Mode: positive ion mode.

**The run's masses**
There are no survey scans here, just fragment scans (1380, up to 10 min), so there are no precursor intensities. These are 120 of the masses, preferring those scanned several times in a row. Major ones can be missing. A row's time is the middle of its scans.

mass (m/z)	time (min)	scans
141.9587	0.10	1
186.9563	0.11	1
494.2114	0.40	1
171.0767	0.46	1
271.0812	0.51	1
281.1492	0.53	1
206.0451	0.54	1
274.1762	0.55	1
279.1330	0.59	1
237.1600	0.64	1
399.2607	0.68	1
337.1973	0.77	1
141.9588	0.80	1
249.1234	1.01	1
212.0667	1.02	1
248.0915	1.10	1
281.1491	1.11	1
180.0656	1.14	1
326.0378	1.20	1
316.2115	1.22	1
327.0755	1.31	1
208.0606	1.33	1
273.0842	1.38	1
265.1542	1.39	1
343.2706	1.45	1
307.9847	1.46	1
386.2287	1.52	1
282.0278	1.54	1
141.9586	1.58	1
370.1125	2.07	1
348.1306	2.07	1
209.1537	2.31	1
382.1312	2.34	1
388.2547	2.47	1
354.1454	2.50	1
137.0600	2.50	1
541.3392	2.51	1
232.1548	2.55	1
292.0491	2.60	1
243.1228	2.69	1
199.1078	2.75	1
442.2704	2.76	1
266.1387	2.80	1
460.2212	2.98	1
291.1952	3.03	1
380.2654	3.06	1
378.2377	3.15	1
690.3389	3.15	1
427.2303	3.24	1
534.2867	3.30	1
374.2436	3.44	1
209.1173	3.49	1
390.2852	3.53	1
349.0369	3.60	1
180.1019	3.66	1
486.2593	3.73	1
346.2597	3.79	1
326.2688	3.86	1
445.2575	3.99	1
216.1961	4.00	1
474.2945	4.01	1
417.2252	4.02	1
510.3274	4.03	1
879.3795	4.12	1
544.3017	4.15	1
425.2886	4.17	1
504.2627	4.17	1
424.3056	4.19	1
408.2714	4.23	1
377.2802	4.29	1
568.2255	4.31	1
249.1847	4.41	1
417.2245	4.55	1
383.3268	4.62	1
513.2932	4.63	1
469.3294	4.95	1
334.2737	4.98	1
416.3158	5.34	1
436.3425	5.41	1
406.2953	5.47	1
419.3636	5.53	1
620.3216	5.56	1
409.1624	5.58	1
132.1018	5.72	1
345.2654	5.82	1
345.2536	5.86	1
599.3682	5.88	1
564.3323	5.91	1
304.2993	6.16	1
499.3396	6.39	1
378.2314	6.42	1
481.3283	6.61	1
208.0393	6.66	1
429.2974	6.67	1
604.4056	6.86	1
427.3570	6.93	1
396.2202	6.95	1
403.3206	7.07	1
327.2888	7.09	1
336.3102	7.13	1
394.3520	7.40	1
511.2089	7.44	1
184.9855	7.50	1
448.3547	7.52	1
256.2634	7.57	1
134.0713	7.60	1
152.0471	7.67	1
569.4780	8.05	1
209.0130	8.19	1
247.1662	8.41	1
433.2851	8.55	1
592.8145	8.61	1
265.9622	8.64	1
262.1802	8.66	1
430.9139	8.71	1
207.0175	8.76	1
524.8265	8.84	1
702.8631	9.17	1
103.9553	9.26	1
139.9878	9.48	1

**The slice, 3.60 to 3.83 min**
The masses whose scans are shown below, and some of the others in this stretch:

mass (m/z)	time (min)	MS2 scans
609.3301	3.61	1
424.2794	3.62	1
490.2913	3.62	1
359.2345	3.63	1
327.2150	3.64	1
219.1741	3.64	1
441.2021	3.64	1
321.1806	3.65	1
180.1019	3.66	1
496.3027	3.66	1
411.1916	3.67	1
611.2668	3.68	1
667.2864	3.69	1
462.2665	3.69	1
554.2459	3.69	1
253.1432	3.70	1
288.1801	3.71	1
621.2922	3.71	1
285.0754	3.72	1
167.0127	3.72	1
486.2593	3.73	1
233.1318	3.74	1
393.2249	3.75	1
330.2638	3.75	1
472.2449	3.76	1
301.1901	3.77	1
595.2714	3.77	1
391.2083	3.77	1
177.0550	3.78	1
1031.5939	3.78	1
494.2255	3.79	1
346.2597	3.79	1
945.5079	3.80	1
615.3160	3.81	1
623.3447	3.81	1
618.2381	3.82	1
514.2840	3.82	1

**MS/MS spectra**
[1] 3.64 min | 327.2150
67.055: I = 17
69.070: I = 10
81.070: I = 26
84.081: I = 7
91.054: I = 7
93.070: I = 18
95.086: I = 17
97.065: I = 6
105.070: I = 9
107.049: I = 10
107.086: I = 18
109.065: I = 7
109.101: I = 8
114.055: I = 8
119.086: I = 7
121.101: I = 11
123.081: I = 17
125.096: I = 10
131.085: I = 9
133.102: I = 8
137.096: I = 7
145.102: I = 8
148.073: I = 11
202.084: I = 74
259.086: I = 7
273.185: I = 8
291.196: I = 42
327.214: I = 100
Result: Losses from the precursor: 3 H2O to 273.185. Low-mass fragments fit 145.102 C11H13+, 133.102 C10H13+, 131.085 C10H11+, 125.096 C8H13O+, 123.081 C8H11O+, 121.101 C9H13+, 119.086 C9H11+, 114.055 C5H8NO2+, 109.101 C8H13+, 107.086 C8H11+, 107.049 C7H7O+, 105.070 C8H9+, 95.086 C7H11+, 93.070 C7H9+, 91.054 C7H7+, 84.081 C5H10N+, 81.070 C6H9+, 69.070 C5H9+, 67.055 C5H7+.

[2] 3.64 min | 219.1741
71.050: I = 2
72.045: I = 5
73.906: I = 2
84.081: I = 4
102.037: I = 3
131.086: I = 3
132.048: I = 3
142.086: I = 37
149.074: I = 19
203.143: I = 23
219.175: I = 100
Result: Ion formula probably C15H23O+. A better scan would help confirm this.

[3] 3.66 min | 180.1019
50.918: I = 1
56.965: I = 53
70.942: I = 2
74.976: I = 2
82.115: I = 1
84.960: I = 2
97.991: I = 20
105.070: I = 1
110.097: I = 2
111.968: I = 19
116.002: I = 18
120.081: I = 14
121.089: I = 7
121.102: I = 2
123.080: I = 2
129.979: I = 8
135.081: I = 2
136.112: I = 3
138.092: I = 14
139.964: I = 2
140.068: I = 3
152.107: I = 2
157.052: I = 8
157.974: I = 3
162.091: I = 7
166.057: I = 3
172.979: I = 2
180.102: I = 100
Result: Ion formula C10H14NO2+; adduct and structure open.

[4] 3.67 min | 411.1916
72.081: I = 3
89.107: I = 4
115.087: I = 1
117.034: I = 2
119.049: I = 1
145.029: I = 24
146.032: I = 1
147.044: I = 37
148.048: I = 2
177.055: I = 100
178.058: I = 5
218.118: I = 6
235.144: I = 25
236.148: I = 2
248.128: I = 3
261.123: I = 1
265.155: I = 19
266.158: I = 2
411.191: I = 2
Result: [M+H]+ of C23H26N2O5, probably COc1cc(C=CC(=O)NCCCCNC(=O)C=Cc2ccc(O)cc2)ccc1O. Class: Cinnamic acids and derivatives.
Structure candidates for C23H26N2O5 [M+H]+, most likely first:
  COc1cc(C=CC(=O)NCCCCNC(=O)C=Cc2ccc(O)cc2)ccc1O, p=0.73
  Coumaroyl feruloylputrescine, COc1cc(C=CC(=O)N(CCCCN)C(=O)C=Cc2ccc(O)cc2)ccc1O, p=0.04
  something else, p=0.23
Assigned peaks:
  89.107: C4H13N2+
  145.029: C9H5O2+
  147.044: C9H7O2+ coumaroyl acylium
  177.055: C10H9O3+ feruloyl acylium
  218.118: C13H16NO2+ (*CCCCNC(=O)C=Cc1ccc(O)cc1)
  235.144: C13H19N2O2+ (*NCCCCNC(=O)C=Cc1ccc(O)cc1)
  265.155: C14H21N2O3+ loss of C9H6O2
  411.191: C23H27N2O5+ precursor

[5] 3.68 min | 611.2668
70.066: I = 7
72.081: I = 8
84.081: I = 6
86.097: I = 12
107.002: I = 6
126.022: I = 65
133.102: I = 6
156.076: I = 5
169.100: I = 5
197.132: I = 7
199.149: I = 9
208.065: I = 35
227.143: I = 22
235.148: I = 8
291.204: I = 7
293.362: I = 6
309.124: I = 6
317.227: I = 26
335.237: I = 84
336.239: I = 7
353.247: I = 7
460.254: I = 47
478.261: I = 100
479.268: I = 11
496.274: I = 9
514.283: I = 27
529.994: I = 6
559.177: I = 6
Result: Ion C26H47N2O10S2+, likely [M+NH4]+ of C26H43NO10S2; structure open.
Structure candidates for C26H43NO10S2 [M+NH4]+, most likely first:
  CC(CCC(=O)NCCS(=O)(=O)O)C1CCC2C3C(=O)CC4CC(OS(=O)(=O)O)CCC4(C)C3CC(O)C12C (in silico), p=0.11
  CC(CCC(=O)NCCS(=O)(=O)O)C1CCC2C3C(O)CC4CC(=O)CCC4(C)C3CC(OS(=O)(=O)O)C12C (in silico), p=0.03
  something else, p=0.86
Assigned peaks:
  70.066: C4H8N+
  72.081: C4H10N+
  84.081: C5H10N+
  86.097: C5H12N+
  126.022: C2H8NO3S+
  133.102: C10H13+
  197.132: C15H17+
  199.149: C15H19+
  208.065: C7H14NO4S+
  227.143: C16H19O+
  309.124: C18H17N2O3+
  479.268: C23H43O8S+ loss of C3H4N2O2S
  514.283: C26H44NO7S+ loss of H3NO3S

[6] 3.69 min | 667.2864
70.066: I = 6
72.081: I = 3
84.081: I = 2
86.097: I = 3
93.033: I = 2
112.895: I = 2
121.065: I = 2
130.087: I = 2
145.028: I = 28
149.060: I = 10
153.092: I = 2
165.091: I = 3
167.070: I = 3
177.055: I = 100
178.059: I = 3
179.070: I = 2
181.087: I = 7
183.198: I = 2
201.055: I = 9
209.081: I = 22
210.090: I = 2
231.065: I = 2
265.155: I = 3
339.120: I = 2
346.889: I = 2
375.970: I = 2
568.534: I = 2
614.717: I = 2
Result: Ion formula probably C35H43N2O11+.
Assigned peaks:
  70.066: C4H8N+
  145.028: C9H5O2+
  149.060: C9H9O2+
  177.055: C10H9O3+
  181.087: C10H13O3+
  201.055: C12H9O3+
  209.081: C11H13O4+

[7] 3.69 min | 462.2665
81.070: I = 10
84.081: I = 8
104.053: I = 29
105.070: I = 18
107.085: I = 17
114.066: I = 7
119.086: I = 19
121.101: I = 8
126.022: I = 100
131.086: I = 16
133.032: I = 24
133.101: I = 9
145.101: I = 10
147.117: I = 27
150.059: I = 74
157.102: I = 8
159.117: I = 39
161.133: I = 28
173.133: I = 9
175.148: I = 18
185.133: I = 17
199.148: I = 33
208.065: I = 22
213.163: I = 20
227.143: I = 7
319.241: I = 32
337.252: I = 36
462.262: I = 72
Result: Candidate ion formulas, none certain: C26H40NO4S+ 0.82. Top candidate: [M+H]+ of C26H39NO4S. Assuming C26H40NO4S+: fragments: 337.252 C24H33O+, 319.241 C24H31+, 227.143 C16H19O+, 213.163 C16H21+, 208.065 C7H14NO4S+, 199.148 C15H19+, 185.133 C14H17+, 175.148 C13H19+, 173.133 C13H17+, 161.133 C12H17+, 159.117 C12H15+, 157.102 C12H13+, 150.059 C5H12NO2S+, 147.117 C11H15+, 145.101 C11H13+, 133.101 C10H13+, 133.032 C5H9O2S+, 131.086 C10H11+, 126.022 C2H8NO3S+, 121.101 C9H13+, 119.086 C9H11+, 107.085 C8H11+, 105.070 C8H9+, 104.053 C4H10NS+, 84.081 C5H10N+, 81.070 C6H9+.

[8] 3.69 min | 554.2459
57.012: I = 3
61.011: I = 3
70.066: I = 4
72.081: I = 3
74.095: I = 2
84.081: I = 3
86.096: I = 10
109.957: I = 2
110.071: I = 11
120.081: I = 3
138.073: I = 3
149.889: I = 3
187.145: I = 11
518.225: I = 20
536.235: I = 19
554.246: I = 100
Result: Losses from the precursor: H2O to 536.235, 2 H2O to 518.225. Low-mass fragments fit 120.081 C8H10N+, 110.071 C5H8N3+, 86.096 C5H12N+, 84.081 C5H10N+, 72.081 C4H10N+, 70.066 C4H8N+. Commonly read as 120.081 (phenylalanine immonium), 110.071 (histidine immonium), 86.096 (leucine or isoleucine immonium), though other structures fit. Candidate ion formulas, none certain: C30H34F2N3O5+ 0.17.

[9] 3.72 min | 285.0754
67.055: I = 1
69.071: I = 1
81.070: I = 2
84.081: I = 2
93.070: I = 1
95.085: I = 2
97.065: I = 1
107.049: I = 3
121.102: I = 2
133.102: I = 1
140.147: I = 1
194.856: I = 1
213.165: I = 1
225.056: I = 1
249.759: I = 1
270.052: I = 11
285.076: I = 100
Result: C16H13O5+ fits the precursor's mass; [M+H]+ of C16H12O5. Structure not assigned.
Assigned peaks:
  67.055: C5H7+
  107.049: C7H7O+ loss of C9H6O4
  225.056: C14H9O3+ loss of C2H4O2
  270.052: C15H10O5+•
  285.076: C16H13O5+ precursor

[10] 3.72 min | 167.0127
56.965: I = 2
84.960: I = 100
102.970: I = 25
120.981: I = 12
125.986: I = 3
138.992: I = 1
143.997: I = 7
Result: Likely calcium adduct ion: CaC5H7N2O2+.

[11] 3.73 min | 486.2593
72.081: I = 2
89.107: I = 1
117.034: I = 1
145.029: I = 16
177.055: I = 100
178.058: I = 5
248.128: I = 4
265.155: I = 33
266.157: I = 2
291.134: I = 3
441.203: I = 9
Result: Candidate ion formulas, none certain: C26H36N3O6+ 0.28.

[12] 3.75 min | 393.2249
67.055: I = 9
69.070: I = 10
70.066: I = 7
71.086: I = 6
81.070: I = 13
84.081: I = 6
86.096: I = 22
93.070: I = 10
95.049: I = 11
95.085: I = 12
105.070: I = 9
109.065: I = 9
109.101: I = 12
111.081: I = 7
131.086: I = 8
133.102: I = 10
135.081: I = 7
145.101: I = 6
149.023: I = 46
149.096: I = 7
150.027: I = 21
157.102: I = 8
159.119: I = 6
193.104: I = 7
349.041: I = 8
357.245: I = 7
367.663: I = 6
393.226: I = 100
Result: Low-mass fragments fit 157.102 C12H13+, 149.096 C10H13O+, 145.101 C11H13+, 135.081 C9H11O+, 133.102 C10H13+, 131.086 C10H11+, 111.081 C7H11O+, 109.101 C8H13+, 109.065 C7H9O+, 105.070 C8H9+, 95.085 C7H11+, 93.070 C7H9+, 86.096 C5H12N+, 84.081 C5H10N+, 81.070 C6H9+, 71.086 C5H11+, 70.066 C4H8N+, 69.070 C5H9+, 67.055 C5H7+. Commonly read as 86.096 (leucine or isoleucine immonium), 70.066 (proline immonium), though other structures fit.

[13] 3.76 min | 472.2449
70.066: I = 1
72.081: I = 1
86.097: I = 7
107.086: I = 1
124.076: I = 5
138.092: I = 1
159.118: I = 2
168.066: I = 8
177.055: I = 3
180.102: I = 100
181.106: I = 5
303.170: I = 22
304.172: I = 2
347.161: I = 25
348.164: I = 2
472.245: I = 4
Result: Ion formula probably C25H34N3O6+. Another ion of the same compound would help confirm this.
Assigned peaks:
  86.097: C5H12N+
  124.076: C7H10NO+
  168.066: C8H10NO3+
  180.102: C10H14NO2+
  303.170: C17H23N2O3+ loss of C8H11NO3
  347.161: C18H23N2O5+ loss of C7H11NO
  472.245: C25H34N3O6+ precursor

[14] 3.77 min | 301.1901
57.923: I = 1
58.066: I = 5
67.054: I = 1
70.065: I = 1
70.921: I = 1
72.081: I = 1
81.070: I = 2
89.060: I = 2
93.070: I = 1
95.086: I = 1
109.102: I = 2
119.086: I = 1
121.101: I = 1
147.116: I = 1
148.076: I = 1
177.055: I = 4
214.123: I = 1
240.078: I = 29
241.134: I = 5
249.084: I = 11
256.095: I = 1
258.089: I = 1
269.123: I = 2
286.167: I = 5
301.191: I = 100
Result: Low-mass fragments fit 109.102 C8H13+, 89.060 C4H9O2+, 81.070 C6H9+, 58.066 C3H8N+.

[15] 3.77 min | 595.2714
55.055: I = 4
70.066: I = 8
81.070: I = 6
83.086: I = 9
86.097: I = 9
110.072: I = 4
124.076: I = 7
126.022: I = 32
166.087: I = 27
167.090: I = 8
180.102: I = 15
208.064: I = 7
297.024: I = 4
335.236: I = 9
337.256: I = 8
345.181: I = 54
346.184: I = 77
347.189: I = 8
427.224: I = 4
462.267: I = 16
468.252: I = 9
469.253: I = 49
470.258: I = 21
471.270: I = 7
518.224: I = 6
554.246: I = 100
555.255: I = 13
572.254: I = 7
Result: Ion formula probably C26H47N2O9S2+. Another ion of the same compound would help confirm this.
Assigned peaks:
  70.066: C4H8N+
  81.070: C6H9+
  83.086: C6H11+
  86.097: C5H12N+
  124.076: C7H10NO+
  126.022: C2H8NO3S+
  166.087: C9H12NO2+
  180.102: C10H14NO2+
  208.064: C7H14NO4S+
  337.256: C21H37OS+
  518.224: C24H40NO7S2+ loss of C2H7NO2
  554.246: C24H44NO9S2+ loss of C2H3N

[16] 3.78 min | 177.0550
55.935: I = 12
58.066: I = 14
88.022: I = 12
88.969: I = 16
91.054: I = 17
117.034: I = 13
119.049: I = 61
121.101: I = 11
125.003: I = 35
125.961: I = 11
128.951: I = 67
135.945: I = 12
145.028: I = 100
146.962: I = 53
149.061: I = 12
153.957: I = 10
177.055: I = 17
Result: Ion formula probably C10H9O3+.

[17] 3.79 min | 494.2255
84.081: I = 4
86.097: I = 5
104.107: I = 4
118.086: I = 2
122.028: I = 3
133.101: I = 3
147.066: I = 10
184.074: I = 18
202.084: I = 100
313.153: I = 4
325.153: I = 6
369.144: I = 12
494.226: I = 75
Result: Ion formula probably C25H33N3NaO6+. Another ion of the same compound would help confirm this.
Assigned peaks:
  86.097: C5H12N+
  104.107: C5H14NO+
  147.066: C6H11O4+
  202.084: C10H13NNaO2+
  313.153: C16H22N2NaO3+ loss of C9H11NO3
  325.153: C17H22N2NaO3+ loss of C8H11NO3
  494.226: C25H33N3NaO6+ precursor

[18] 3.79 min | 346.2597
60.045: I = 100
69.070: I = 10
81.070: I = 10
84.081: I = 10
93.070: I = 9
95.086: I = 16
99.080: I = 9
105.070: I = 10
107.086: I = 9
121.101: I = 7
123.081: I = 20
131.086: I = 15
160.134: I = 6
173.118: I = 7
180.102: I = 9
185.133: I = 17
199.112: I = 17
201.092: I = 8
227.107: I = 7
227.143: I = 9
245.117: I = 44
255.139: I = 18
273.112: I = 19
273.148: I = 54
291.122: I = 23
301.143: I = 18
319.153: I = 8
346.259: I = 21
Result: Ion formula probably C18H36NO5+. A better scan would help confirm this.

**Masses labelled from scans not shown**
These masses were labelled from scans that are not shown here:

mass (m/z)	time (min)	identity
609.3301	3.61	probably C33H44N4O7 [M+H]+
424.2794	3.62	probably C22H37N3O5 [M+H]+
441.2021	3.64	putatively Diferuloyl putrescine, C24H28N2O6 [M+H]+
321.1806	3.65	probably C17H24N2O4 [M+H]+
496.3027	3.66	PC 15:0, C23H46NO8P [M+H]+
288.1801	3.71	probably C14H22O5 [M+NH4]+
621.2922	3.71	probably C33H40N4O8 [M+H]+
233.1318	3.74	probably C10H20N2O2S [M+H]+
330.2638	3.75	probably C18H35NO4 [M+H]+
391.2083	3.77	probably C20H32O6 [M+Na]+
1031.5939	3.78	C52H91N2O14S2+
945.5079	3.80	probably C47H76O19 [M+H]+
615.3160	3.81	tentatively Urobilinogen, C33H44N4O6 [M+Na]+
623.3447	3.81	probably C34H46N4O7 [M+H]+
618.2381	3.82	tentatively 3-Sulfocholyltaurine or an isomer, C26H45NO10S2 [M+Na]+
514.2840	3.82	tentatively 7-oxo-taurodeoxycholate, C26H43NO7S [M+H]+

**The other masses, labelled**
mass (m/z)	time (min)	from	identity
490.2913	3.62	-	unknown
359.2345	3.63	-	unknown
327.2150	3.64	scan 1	unknown
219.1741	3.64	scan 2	tentatively C15H23O+
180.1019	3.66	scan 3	probably C10H14NO2+
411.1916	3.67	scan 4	likely COc1cc(C=CC(=O)NCCCCNC(=O)C=Cc2ccc(O)cc2)ccc1O, C23H26N2O5 [M+H]+
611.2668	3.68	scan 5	probably C26H43NO10S2 [M+NH4]+
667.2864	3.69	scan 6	tentatively C35H43N2O11+
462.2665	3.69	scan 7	unknown
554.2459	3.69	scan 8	unknown
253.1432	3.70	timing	probably [M+H-H2O]+ of the molecule that gives 288.1801 (C14H22O5)
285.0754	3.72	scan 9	probably C16H12O5 [M+H]+
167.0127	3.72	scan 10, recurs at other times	probably a calcium adduct ion (perhaps background, or a peak's tail)
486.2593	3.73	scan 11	unknown
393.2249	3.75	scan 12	unknown
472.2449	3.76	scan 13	tentatively C25H34N3O6+
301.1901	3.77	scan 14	unknown
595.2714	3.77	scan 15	tentatively C26H47N2O9S2+
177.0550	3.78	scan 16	tentatively C10H9O3+
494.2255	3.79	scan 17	tentatively C25H33N3NaO6+
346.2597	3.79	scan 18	tentatively C18H36NO5+

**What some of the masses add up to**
- At 3.71 min, 2 masses probably come from one molecule, C14H22O5: 288.1801 [M+NH4]+ and 253.1432 [M+H-H2O]+.